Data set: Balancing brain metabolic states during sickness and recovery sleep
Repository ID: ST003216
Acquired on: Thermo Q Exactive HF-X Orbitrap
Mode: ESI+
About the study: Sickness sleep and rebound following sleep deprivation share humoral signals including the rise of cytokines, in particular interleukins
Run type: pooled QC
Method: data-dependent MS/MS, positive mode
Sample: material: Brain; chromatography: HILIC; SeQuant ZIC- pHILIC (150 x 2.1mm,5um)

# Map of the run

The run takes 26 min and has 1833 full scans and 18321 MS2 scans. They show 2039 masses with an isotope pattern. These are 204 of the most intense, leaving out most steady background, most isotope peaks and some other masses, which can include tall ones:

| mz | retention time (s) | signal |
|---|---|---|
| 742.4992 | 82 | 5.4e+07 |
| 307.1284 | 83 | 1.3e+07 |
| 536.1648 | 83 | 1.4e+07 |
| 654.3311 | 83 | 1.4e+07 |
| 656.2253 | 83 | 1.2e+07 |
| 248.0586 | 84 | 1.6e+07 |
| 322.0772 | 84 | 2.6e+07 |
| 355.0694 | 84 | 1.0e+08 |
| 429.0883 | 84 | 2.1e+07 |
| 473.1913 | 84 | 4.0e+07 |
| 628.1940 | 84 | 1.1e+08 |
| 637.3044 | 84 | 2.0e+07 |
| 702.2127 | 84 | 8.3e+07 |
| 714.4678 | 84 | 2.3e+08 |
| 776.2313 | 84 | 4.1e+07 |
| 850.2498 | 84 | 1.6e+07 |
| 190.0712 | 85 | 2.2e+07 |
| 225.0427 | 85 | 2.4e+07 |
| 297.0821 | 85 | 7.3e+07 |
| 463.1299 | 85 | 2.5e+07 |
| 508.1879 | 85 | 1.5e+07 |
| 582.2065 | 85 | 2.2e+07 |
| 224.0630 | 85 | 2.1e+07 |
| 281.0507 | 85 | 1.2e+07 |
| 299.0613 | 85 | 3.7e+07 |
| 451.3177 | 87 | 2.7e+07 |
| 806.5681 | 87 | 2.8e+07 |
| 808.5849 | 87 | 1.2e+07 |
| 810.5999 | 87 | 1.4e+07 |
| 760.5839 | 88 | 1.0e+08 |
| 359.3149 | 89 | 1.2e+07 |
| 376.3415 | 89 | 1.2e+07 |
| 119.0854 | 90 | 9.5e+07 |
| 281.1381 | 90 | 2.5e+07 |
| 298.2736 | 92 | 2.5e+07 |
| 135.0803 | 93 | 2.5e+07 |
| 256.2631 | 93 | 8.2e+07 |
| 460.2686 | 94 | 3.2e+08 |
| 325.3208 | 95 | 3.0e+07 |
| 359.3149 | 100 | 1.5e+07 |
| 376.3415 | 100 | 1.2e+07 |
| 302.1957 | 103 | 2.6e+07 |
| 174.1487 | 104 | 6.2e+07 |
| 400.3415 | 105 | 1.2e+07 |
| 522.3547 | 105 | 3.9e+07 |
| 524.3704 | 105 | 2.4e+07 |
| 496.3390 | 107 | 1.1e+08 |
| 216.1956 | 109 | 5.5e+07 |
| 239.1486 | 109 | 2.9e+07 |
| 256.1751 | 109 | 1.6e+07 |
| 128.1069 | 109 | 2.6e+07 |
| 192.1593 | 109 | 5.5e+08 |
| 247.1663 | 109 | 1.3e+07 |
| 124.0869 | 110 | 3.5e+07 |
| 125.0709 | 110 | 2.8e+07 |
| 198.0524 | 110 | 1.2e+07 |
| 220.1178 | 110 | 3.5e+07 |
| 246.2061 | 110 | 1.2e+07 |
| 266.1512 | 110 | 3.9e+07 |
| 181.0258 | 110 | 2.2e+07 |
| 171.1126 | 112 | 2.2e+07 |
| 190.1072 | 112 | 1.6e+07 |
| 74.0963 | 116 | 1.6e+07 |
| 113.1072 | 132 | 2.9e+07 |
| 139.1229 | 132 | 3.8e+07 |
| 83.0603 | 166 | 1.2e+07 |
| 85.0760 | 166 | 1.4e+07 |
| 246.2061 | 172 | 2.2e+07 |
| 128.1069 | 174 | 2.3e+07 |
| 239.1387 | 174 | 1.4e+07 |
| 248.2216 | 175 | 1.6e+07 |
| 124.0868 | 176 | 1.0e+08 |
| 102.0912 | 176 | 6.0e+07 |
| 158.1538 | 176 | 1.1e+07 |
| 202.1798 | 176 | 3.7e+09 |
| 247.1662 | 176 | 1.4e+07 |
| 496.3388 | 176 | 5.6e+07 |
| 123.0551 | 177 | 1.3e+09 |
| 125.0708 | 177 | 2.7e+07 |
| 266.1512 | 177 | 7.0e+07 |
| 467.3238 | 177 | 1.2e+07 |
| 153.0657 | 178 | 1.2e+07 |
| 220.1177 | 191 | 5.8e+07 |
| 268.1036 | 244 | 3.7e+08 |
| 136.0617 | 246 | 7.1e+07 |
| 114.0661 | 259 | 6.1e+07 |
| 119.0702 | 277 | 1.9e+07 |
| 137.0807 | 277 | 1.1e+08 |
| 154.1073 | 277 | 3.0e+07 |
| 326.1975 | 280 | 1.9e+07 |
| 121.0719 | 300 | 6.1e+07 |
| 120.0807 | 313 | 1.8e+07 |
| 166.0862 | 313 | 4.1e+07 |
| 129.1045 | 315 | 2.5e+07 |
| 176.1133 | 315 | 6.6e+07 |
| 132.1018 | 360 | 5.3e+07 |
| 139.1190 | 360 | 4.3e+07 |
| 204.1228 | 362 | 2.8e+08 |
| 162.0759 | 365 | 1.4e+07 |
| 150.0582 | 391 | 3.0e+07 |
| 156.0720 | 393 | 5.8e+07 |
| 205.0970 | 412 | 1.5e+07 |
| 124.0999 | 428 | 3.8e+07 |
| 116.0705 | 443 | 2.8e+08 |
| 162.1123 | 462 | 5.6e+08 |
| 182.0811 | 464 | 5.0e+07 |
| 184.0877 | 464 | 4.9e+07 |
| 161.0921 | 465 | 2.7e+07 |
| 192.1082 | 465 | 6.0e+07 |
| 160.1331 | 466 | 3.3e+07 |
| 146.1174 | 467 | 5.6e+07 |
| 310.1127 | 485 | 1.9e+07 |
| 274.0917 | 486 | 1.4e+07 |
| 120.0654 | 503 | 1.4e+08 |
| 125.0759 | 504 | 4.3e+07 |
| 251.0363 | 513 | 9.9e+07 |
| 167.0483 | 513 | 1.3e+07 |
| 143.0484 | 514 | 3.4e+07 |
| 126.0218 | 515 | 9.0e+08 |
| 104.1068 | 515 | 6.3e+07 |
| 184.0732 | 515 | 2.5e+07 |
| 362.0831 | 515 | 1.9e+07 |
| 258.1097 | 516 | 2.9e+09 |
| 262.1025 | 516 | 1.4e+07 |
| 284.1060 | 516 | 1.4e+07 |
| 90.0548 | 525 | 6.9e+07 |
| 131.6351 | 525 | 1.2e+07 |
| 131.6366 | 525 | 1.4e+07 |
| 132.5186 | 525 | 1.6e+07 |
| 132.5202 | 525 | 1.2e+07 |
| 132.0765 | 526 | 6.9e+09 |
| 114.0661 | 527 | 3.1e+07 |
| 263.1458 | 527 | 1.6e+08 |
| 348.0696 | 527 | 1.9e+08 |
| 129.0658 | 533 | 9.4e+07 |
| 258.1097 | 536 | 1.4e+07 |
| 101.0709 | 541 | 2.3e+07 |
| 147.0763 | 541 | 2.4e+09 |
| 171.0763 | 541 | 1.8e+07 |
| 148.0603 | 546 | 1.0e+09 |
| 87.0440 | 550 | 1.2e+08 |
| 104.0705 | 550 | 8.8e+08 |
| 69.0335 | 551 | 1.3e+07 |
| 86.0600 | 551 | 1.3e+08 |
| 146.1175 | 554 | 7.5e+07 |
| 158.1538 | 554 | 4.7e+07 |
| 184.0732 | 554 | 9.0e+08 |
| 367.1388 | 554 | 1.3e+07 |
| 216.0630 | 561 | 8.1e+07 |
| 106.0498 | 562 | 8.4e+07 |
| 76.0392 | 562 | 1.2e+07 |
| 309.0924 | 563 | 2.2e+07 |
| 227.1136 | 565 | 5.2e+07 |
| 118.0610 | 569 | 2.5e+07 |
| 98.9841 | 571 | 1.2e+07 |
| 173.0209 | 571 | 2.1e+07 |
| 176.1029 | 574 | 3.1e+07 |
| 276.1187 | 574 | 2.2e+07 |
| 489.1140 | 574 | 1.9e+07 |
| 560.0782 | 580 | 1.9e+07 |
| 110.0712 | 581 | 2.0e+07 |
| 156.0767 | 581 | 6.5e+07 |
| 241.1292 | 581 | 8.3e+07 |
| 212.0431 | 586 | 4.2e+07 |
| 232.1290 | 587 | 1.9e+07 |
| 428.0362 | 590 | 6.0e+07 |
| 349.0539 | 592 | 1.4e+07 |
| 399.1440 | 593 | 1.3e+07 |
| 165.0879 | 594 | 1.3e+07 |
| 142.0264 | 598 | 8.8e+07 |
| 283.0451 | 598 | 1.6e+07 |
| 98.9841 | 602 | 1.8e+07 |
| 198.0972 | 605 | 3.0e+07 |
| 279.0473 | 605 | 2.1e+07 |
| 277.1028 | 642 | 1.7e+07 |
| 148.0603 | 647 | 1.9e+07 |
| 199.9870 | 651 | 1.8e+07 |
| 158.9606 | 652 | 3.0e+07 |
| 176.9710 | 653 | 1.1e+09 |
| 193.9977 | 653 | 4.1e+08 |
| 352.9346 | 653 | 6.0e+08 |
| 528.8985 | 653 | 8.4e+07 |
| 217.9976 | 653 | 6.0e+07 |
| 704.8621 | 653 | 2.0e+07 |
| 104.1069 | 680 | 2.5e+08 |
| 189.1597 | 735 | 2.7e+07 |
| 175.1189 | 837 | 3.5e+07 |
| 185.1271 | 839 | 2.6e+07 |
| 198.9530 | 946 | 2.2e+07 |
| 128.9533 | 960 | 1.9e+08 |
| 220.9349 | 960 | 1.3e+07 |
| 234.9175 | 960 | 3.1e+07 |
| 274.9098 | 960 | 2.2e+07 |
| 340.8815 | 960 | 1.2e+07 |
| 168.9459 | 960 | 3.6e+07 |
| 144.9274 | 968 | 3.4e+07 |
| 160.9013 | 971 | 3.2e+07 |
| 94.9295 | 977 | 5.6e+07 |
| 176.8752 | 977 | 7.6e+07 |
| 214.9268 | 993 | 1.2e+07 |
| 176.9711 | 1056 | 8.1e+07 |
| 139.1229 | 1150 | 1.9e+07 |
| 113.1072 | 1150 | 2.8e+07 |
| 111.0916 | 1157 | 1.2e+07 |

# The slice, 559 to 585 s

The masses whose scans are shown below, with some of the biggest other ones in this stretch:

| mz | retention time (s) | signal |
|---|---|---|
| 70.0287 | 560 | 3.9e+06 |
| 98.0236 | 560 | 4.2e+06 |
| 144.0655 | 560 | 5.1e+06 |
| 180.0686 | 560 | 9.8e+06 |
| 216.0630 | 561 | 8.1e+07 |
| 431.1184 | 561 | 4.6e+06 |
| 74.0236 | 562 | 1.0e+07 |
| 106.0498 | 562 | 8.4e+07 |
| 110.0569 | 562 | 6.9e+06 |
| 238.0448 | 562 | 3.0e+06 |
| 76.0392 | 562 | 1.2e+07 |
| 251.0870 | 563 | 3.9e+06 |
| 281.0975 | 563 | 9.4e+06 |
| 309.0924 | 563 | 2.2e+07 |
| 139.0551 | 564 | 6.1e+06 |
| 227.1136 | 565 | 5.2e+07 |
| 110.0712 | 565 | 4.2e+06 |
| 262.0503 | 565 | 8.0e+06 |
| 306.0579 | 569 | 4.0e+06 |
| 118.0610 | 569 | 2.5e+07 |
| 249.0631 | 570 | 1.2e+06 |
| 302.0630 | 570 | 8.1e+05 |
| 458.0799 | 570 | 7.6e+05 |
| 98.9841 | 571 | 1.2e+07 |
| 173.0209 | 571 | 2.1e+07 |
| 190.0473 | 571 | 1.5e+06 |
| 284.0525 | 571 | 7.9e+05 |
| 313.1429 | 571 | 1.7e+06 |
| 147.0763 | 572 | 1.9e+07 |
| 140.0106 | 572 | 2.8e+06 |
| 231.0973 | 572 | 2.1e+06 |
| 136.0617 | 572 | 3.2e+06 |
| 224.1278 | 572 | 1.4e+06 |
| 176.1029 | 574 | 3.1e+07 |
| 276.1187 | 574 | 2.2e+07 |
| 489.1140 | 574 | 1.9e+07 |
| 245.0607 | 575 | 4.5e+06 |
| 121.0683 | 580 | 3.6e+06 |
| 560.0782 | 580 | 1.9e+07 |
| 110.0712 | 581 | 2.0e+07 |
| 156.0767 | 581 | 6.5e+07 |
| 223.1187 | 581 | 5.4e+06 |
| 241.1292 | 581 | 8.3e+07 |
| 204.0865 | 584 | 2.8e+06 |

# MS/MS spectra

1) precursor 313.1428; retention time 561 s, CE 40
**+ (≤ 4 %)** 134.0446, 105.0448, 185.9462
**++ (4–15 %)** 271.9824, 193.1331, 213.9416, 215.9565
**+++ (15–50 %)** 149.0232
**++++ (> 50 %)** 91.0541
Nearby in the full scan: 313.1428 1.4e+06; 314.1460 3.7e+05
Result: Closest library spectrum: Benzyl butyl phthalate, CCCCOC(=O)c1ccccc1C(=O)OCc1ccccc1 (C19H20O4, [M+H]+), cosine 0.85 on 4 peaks; too weak to name it. No confident formula. Small ions: 91.0541 C7H7+. Often a marker: 91.0541 (benzyl or tropylium); isomers are possible.

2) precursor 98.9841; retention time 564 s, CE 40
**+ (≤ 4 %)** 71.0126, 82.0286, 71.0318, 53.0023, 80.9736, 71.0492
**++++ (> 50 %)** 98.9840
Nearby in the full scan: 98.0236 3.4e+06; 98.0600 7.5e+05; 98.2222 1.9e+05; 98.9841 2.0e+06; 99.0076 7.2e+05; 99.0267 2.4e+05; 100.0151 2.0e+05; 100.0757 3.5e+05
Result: Composition H4O4P+; not identified further. Possibly formed in the source.

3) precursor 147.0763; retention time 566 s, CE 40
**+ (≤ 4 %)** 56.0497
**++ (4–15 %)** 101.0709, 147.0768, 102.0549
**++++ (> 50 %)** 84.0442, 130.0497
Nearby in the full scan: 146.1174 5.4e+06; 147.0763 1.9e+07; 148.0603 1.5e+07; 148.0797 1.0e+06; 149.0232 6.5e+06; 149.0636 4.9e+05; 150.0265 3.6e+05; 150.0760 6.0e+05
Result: Likely Glutamine, NC(=O)CCC(N)C(=O)O (C5H10N2O3, [M+H]+). Class: Carboxylic acids and derivatives.
Ranked candidates for C5H10N2O3 [M+H]+: Glutamine, NC(=O)CCC(N)C(=O)O 0.76 | not listed 0.24
Fragment ions: m/z 84.0442 C4H6NO+ | m/z 101.0709 C4H9N2O+ | m/z 102.0549 C4H8NO2+ | m/z 130.0497 C5H8NO3+ | m/z 147.0768 precursor

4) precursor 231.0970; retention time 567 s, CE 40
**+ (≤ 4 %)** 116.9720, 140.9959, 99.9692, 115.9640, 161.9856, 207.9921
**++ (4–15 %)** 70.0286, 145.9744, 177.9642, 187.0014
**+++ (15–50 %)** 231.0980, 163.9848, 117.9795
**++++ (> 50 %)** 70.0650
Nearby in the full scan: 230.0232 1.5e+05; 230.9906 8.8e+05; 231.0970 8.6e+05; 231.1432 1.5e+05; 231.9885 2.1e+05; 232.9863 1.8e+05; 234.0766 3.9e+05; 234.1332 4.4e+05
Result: Ion C9H15N2O5+, likely [M+H]+ of C9H14N2O5; structure open. The spectrum may be mixed.
Ranked candidates for C9H14N2O5 [M+H]+: H-Pro-Asp-OH, O=C(O)CC(NC(=O)C1CCCN1)C(=O)O 0.12 | Aspartyl-proline, NC(CC(=O)O)C(=O)N1CCCC1C(=O)O 0.03 | not listed 0.85
Fragment ions: m/z 70.0286 C3H4NO+ | m/z 70.0650 C4H8N+ | m/z 231.0980 precursor

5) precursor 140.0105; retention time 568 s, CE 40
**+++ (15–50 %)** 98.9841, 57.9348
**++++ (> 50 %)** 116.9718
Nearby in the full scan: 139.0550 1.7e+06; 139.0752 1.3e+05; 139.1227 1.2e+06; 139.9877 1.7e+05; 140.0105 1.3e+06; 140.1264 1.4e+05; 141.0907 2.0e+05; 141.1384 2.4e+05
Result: Reads as inorganic or metal-containing ion.

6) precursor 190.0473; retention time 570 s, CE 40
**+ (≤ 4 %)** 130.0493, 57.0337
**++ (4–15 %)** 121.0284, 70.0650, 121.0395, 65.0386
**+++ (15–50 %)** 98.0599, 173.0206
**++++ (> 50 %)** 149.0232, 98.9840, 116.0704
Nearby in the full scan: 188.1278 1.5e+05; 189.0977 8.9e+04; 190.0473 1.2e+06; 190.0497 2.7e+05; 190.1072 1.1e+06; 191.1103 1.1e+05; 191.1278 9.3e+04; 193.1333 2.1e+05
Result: Ion C8H9NNaO3+, likely [M+Na]+ of C8H9NO3; structure open. The spectrum may be mixed.
Fragment ions: m/z 65.0386 C5H5+ | m/z 70.0650 C4H8N+ | m/z 98.0599 C5H8NO+ | m/z 121.0284 C7H5O2+ | m/z 149.0232 C8H5O3+ | m/z 173.0206 C8H6NaO3+

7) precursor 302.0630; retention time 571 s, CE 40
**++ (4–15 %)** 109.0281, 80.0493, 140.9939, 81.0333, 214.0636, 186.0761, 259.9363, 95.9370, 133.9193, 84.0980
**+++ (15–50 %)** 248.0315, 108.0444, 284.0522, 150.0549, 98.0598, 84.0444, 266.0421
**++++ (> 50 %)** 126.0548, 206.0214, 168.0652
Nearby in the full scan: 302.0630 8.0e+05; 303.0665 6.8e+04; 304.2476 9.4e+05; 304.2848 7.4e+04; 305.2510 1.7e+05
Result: Tentatively N-Acetyl-D-Glucosamine 6-Phosphate, CC(=O)NC1C(O)OC(COP(=O)(O)O)C(O)C1O (C8H16NO9P, [M+H]+).
Ranked candidates for C8H16NO9P [M+H]+: N-Acetyl-D-Glucosamine 6-Phosphate, CC(=O)NC1C(O)OC(COP(=O)(O)O)C(O)C1O 0.57 | CC(=O)NC(C=O)C(O)C(O)C(O)COP(=O)(O)O 0.10 | CC(=O)C1(O)OC(COP(=O)(O)O)C(O)C(O)C1N 0.04 | not listed 0.29
Fragment ions: m/z 80.0493 C5H6N+ | m/z 81.0333 C5H5O+ | m/z 84.0444 C4H6NO+ | m/z 98.0598 C5H8NO+ | m/z 108.0444 C6H6NO+ | m/z 109.0281 C6H5O2+ | m/z 126.0548 C6H8NO2+ | m/z 140.9939 C2H6O5P+ | m/z 150.0549 C8H8NO2+ | m/z 206.0214 C6H9NO5P+ | m/z 248.0315 C8H11NO6P+ | m/z 266.0421 C8H13NO7P+ | m/z 284.0522 C8H15NO8P+

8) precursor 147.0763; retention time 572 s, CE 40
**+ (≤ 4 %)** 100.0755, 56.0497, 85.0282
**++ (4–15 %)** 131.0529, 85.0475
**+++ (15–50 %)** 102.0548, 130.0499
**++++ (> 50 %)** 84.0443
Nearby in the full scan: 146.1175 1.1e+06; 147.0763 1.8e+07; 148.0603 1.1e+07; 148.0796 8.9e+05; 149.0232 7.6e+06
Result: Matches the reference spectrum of Glutamine. Formula C5H10N2O3, ion [M+H]+, structure N=C(O)CCC(N)C(=O)O. Belongs to Organic acids and derivatives > Carboxylic acids and derivatives.
Fragment ions: m/z 56.0497 C3H6N+ | m/z 84.0443 C4H6NO+ | m/z 85.0282 C4H5O2+ | m/z 102.0548 C4H8NO2+ | m/z 130.0499 C5H8NO3+

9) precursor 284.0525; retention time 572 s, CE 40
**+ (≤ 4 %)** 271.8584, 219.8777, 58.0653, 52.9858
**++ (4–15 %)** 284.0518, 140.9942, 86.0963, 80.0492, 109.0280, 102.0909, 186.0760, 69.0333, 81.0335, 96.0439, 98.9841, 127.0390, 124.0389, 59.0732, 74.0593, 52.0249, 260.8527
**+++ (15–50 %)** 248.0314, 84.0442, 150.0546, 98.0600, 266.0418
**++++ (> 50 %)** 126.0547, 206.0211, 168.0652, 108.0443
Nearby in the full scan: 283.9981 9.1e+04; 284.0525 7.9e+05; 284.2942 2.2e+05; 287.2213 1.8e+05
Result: Comes out with scan 7, and together they fit one molecule, C8H16NO9P, as [M+H]+ there and [M+H-H2O]+ here. The ion is then C8H15NO8P+.
Fragment ions: m/z 69.0333 C4H5O+ | m/z 74.0593 C3H8NO+ | m/z 80.0492 C5H6N+ | m/z 81.0335 C5H5O+ | m/z 84.0442 C4H6NO+ | m/z 86.0963 C5H12N+ | m/z 96.0439 C5H6NO+ | m/z 98.0600 C5H8NO+ | m/z 98.9841 H4O4P+ | m/z 102.0909 C5H12NO+ | m/z 108.0443 C6H6NO+ | m/z 109.0280 C6H5O2+ | m/z 124.0389 C6H6NO2+ | m/z 126.0547 C6H8NO2+ | m/z 127.0390 C6H7O3+ | m/z 140.9942 C2H6O5P+ | m/z 150.0546 C8H8NO2+ | m/z 186.0760 C8H12NO4+ | m/z 206.0211 C6H9NO5P+ | m/z 248.0314 C8H11NO6P+ | m/z 266.0418 C8H13NO7P+ | m/z 284.0518 precursor

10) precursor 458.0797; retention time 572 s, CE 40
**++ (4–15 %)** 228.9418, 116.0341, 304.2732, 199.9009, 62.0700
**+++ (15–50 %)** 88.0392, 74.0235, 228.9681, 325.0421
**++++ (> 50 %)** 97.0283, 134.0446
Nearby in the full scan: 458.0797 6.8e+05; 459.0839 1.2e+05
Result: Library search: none. Tentative formulas, best first: C13H21N3O13P+ 0.80. Top candidate: [M+H]+ of C13H20N3O13P. If C13H21N3O13P+: peaks explained: 325.0421 C9H14N2O9P+, 134.0446 C4H8NO4+, 116.0341 C4H6NO3+, 97.0283 C5H5O2+, 88.0392 C3H6NO2+, 74.0235 C2H4NO2+.

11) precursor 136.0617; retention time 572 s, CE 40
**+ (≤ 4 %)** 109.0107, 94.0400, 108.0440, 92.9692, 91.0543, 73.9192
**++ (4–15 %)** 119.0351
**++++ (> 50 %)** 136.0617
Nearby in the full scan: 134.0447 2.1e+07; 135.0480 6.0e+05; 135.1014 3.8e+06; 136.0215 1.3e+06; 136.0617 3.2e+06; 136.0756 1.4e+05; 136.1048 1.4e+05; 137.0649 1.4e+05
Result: Composition C5H6N5+; not identified further. Class: Imidazopyrimidines. Possibly formed in the source.
Fragment ions: m/z 94.0400 C4H4N3+ | m/z 119.0351 C5H3N4+ | m/z 136.0617 precursor

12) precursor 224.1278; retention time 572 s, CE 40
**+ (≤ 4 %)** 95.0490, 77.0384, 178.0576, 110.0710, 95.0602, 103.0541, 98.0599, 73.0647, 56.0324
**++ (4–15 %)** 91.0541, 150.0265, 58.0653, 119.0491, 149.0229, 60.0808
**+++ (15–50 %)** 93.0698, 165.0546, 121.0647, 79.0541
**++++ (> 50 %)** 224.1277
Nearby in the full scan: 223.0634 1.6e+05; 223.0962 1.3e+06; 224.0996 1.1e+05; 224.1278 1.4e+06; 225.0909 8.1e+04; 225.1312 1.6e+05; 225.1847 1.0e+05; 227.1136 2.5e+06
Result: Composition C12H18NO3+; not identified further.
Ranked candidates for C12H18NO3 [M]+: tyrosine betaine, C[N+](C)(C)C(Cc1ccc(O)cc1)C(=O)O 0.10 | C[N+](C)(C)CC(OC(=O)O)c1ccccc1 (in silico) 0.05 | not listed 0.85
Fragment ions: m/z 58.0653 C3H8N+ | m/z 60.0808 C3H10N+ | m/z 77.0384 C6H5+ | m/z 79.0541 C6H7+ | m/z 91.0541 C7H7+ | m/z 93.0698 C7H9+ | m/z 95.0490 C6H7O+ | m/z 119.0491 C8H7O+ | m/z 121.0647 C8H9O+ | m/z 165.0546 C9H9O3+ | m/z 224.1277 precursor

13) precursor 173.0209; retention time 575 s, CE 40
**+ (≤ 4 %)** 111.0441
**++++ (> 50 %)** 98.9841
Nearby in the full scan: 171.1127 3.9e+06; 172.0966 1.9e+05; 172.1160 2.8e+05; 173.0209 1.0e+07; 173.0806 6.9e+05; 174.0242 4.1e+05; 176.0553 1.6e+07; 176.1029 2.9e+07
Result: Tentatively Glycerol 3-phosphate, O=P(O)(O)OCC(O)CO (C3H9O6P, [M+H]+).
Ranked candidates for C3H9O6P [M+H]+: Glycerol 3-phosphate, O=P(O)(O)OCC(O)CO 0.52 | Glycerol 2-phosphate, O=P(O)(O)OC(CO)CO 0.13 | not listed 0.35
Fragment ions: m/z 98.9841 H4O4P+

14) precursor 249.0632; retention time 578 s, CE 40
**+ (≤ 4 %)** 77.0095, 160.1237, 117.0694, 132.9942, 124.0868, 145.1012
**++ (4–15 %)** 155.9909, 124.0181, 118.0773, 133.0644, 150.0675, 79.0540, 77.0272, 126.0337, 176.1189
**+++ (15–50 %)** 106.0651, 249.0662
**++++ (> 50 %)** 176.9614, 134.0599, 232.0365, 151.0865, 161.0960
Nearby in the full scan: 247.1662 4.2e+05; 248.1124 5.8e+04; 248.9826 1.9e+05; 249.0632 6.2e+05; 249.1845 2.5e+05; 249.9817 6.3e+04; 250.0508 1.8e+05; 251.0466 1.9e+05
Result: Ion C8H14N2O5P+, likely [M+H]+ of C8H13N2O5P; structure open. Class: Pyridines and derivatives.
Ranked candidates for C8H13N2O5P [M+H]+: pyridoxamine phosphate, Cc1ncc(COP(=O)(O)O)c(CN)c1O 0.45 | not listed 0.55
Fragment ions: m/z 79.0540 C6H7+ | m/z 106.0651 C7H8N+ | m/z 134.0599 C8H8NO+ | m/z 151.0865 C8H11N2O+ | m/z 232.0365 C8H11NO5P+

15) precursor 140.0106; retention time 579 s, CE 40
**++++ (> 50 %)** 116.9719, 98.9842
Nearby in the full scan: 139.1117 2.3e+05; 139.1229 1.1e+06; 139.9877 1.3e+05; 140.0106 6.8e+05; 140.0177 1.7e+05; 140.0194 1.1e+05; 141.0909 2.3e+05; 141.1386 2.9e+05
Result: Reads as inorganic or metal-containing ion. A better scan would help confirm this.

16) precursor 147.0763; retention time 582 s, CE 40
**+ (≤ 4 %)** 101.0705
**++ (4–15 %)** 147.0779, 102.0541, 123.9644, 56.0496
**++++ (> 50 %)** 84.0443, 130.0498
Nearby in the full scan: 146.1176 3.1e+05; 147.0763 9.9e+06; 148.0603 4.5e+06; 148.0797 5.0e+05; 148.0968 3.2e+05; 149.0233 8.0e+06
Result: Neutral formula C5H10N2O3 ([M+H]+); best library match Glutamine, SMILES N=C(O)CCC(N)C(=O)O. Belongs to Carboxylic acids and derivatives.
Fragment ions: m/z 56.0496 C3H6N+ | m/z 84.0443 C4H6NO+ | m/z 101.0705 C4H9N2O+ | m/z 102.0541 C4H8NO2+ | m/z 130.0498 C5H8NO3+ | m/z 147.0779 precursor

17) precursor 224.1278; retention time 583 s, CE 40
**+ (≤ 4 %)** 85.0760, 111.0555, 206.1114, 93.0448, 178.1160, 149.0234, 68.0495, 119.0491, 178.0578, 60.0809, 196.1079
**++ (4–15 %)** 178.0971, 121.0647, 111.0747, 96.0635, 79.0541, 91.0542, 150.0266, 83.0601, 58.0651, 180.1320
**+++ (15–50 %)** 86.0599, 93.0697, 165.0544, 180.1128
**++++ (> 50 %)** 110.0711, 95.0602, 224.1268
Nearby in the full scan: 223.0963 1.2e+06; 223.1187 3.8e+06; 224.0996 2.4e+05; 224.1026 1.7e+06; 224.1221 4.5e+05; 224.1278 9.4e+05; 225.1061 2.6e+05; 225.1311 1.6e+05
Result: Composition C12H18NO3+; not identified further. A better scan would help confirm this. The spectrum may be mixed.

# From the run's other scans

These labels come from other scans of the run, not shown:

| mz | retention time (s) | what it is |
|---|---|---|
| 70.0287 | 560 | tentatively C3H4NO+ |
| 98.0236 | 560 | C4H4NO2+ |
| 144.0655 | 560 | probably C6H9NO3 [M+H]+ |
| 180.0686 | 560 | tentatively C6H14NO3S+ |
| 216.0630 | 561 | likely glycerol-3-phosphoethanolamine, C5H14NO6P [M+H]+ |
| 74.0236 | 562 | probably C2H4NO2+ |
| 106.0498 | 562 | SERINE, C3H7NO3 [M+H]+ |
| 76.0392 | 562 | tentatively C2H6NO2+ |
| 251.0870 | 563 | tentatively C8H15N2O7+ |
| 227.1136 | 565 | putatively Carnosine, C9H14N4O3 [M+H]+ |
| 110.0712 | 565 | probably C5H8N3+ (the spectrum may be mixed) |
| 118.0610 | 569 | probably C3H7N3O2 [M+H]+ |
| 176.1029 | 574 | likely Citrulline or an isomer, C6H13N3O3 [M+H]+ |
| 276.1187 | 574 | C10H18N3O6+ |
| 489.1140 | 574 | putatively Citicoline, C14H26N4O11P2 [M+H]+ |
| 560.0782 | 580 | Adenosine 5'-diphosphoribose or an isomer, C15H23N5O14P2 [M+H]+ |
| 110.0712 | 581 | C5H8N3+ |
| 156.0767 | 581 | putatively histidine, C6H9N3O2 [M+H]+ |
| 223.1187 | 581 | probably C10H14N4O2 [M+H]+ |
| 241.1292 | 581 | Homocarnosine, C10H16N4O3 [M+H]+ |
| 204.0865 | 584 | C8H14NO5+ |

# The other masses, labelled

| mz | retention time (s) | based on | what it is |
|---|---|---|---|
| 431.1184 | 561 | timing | probably [2M+H]+ of the molecule that gives 216.0630 (likely glycerol-3-phosphoethanolamine) |
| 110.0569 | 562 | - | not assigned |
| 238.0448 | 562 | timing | probably [M+Na]+ of the molecule that gives 216.0630 (likely glycerol-3-phosphoethanolamine) |
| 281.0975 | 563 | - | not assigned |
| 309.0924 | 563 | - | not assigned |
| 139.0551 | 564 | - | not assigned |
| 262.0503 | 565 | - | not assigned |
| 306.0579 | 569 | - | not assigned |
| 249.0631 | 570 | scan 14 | probably C8H13N2O5P [M+H]+ |
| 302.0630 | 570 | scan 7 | tentatively N-Acetyl-D-Glucosamine 6-Phosphate, C8H16NO9P [M+H]+ |
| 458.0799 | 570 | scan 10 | not assigned |
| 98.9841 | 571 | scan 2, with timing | H4O4P+, probably an in-source fragment of the molecule that gives 173.0209 (tentatively Glycerol 3-phosphate) |
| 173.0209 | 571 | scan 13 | tentatively Glycerol 3-phosphate, C3H9O6P [M+H]+ |
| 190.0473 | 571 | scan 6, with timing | probably C8H9NO3 [M+Na]+ (the spectrum may be mixed), though it may just be [M+NH4]+ of the molecule that gives 173.0209 (tentatively Glycerol 3-phosphate) |
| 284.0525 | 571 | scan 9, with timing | probably [M+H-H2O]+ of the molecule that gives 302.0630 (tentatively N-Acetyl-D-Glucosamine 6-Phosphate) |
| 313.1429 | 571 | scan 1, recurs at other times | not assigned (perhaps background, or a peak's tail) |
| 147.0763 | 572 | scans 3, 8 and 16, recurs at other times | likely Glutamine, C5H10N2O3 [M+H]+ (perhaps background, or a peak's tail) |
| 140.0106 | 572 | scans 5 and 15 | probably an inorganic or metal-containing ion |
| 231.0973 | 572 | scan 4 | probably C9H14N2O5 [M+H]+ (the spectrum may be mixed) |
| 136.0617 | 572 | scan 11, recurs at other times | C5H6N5+ (perhaps background, or a peak's tail) |
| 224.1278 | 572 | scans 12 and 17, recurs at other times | C12H18NO3+ (perhaps background, or a peak's tail) |
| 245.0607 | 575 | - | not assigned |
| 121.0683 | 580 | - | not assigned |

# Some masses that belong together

- At 561 s, 3 masses probably come from one molecule, likely glycerol-3-phosphoethanolamine (C5H14NO6P): 216.0630 [M+H]+, 238.0448 [M+Na]+ and 431.1184 [2M+H]+.
- At 570 s, 2 masses probably come from one molecule, tentatively N-Acetyl-D-Glucosamine 6-Phosphate (C8H16NO9P): 302.0630 [M+H]+ and 284.0525 [M+H-H2O]+.
- At 571 s, 2 masses probably come from one molecule, tentatively Glycerol 3-phosphate (C3H9O6P): 173.0209 [M+H]+ and 98.9841 fragment.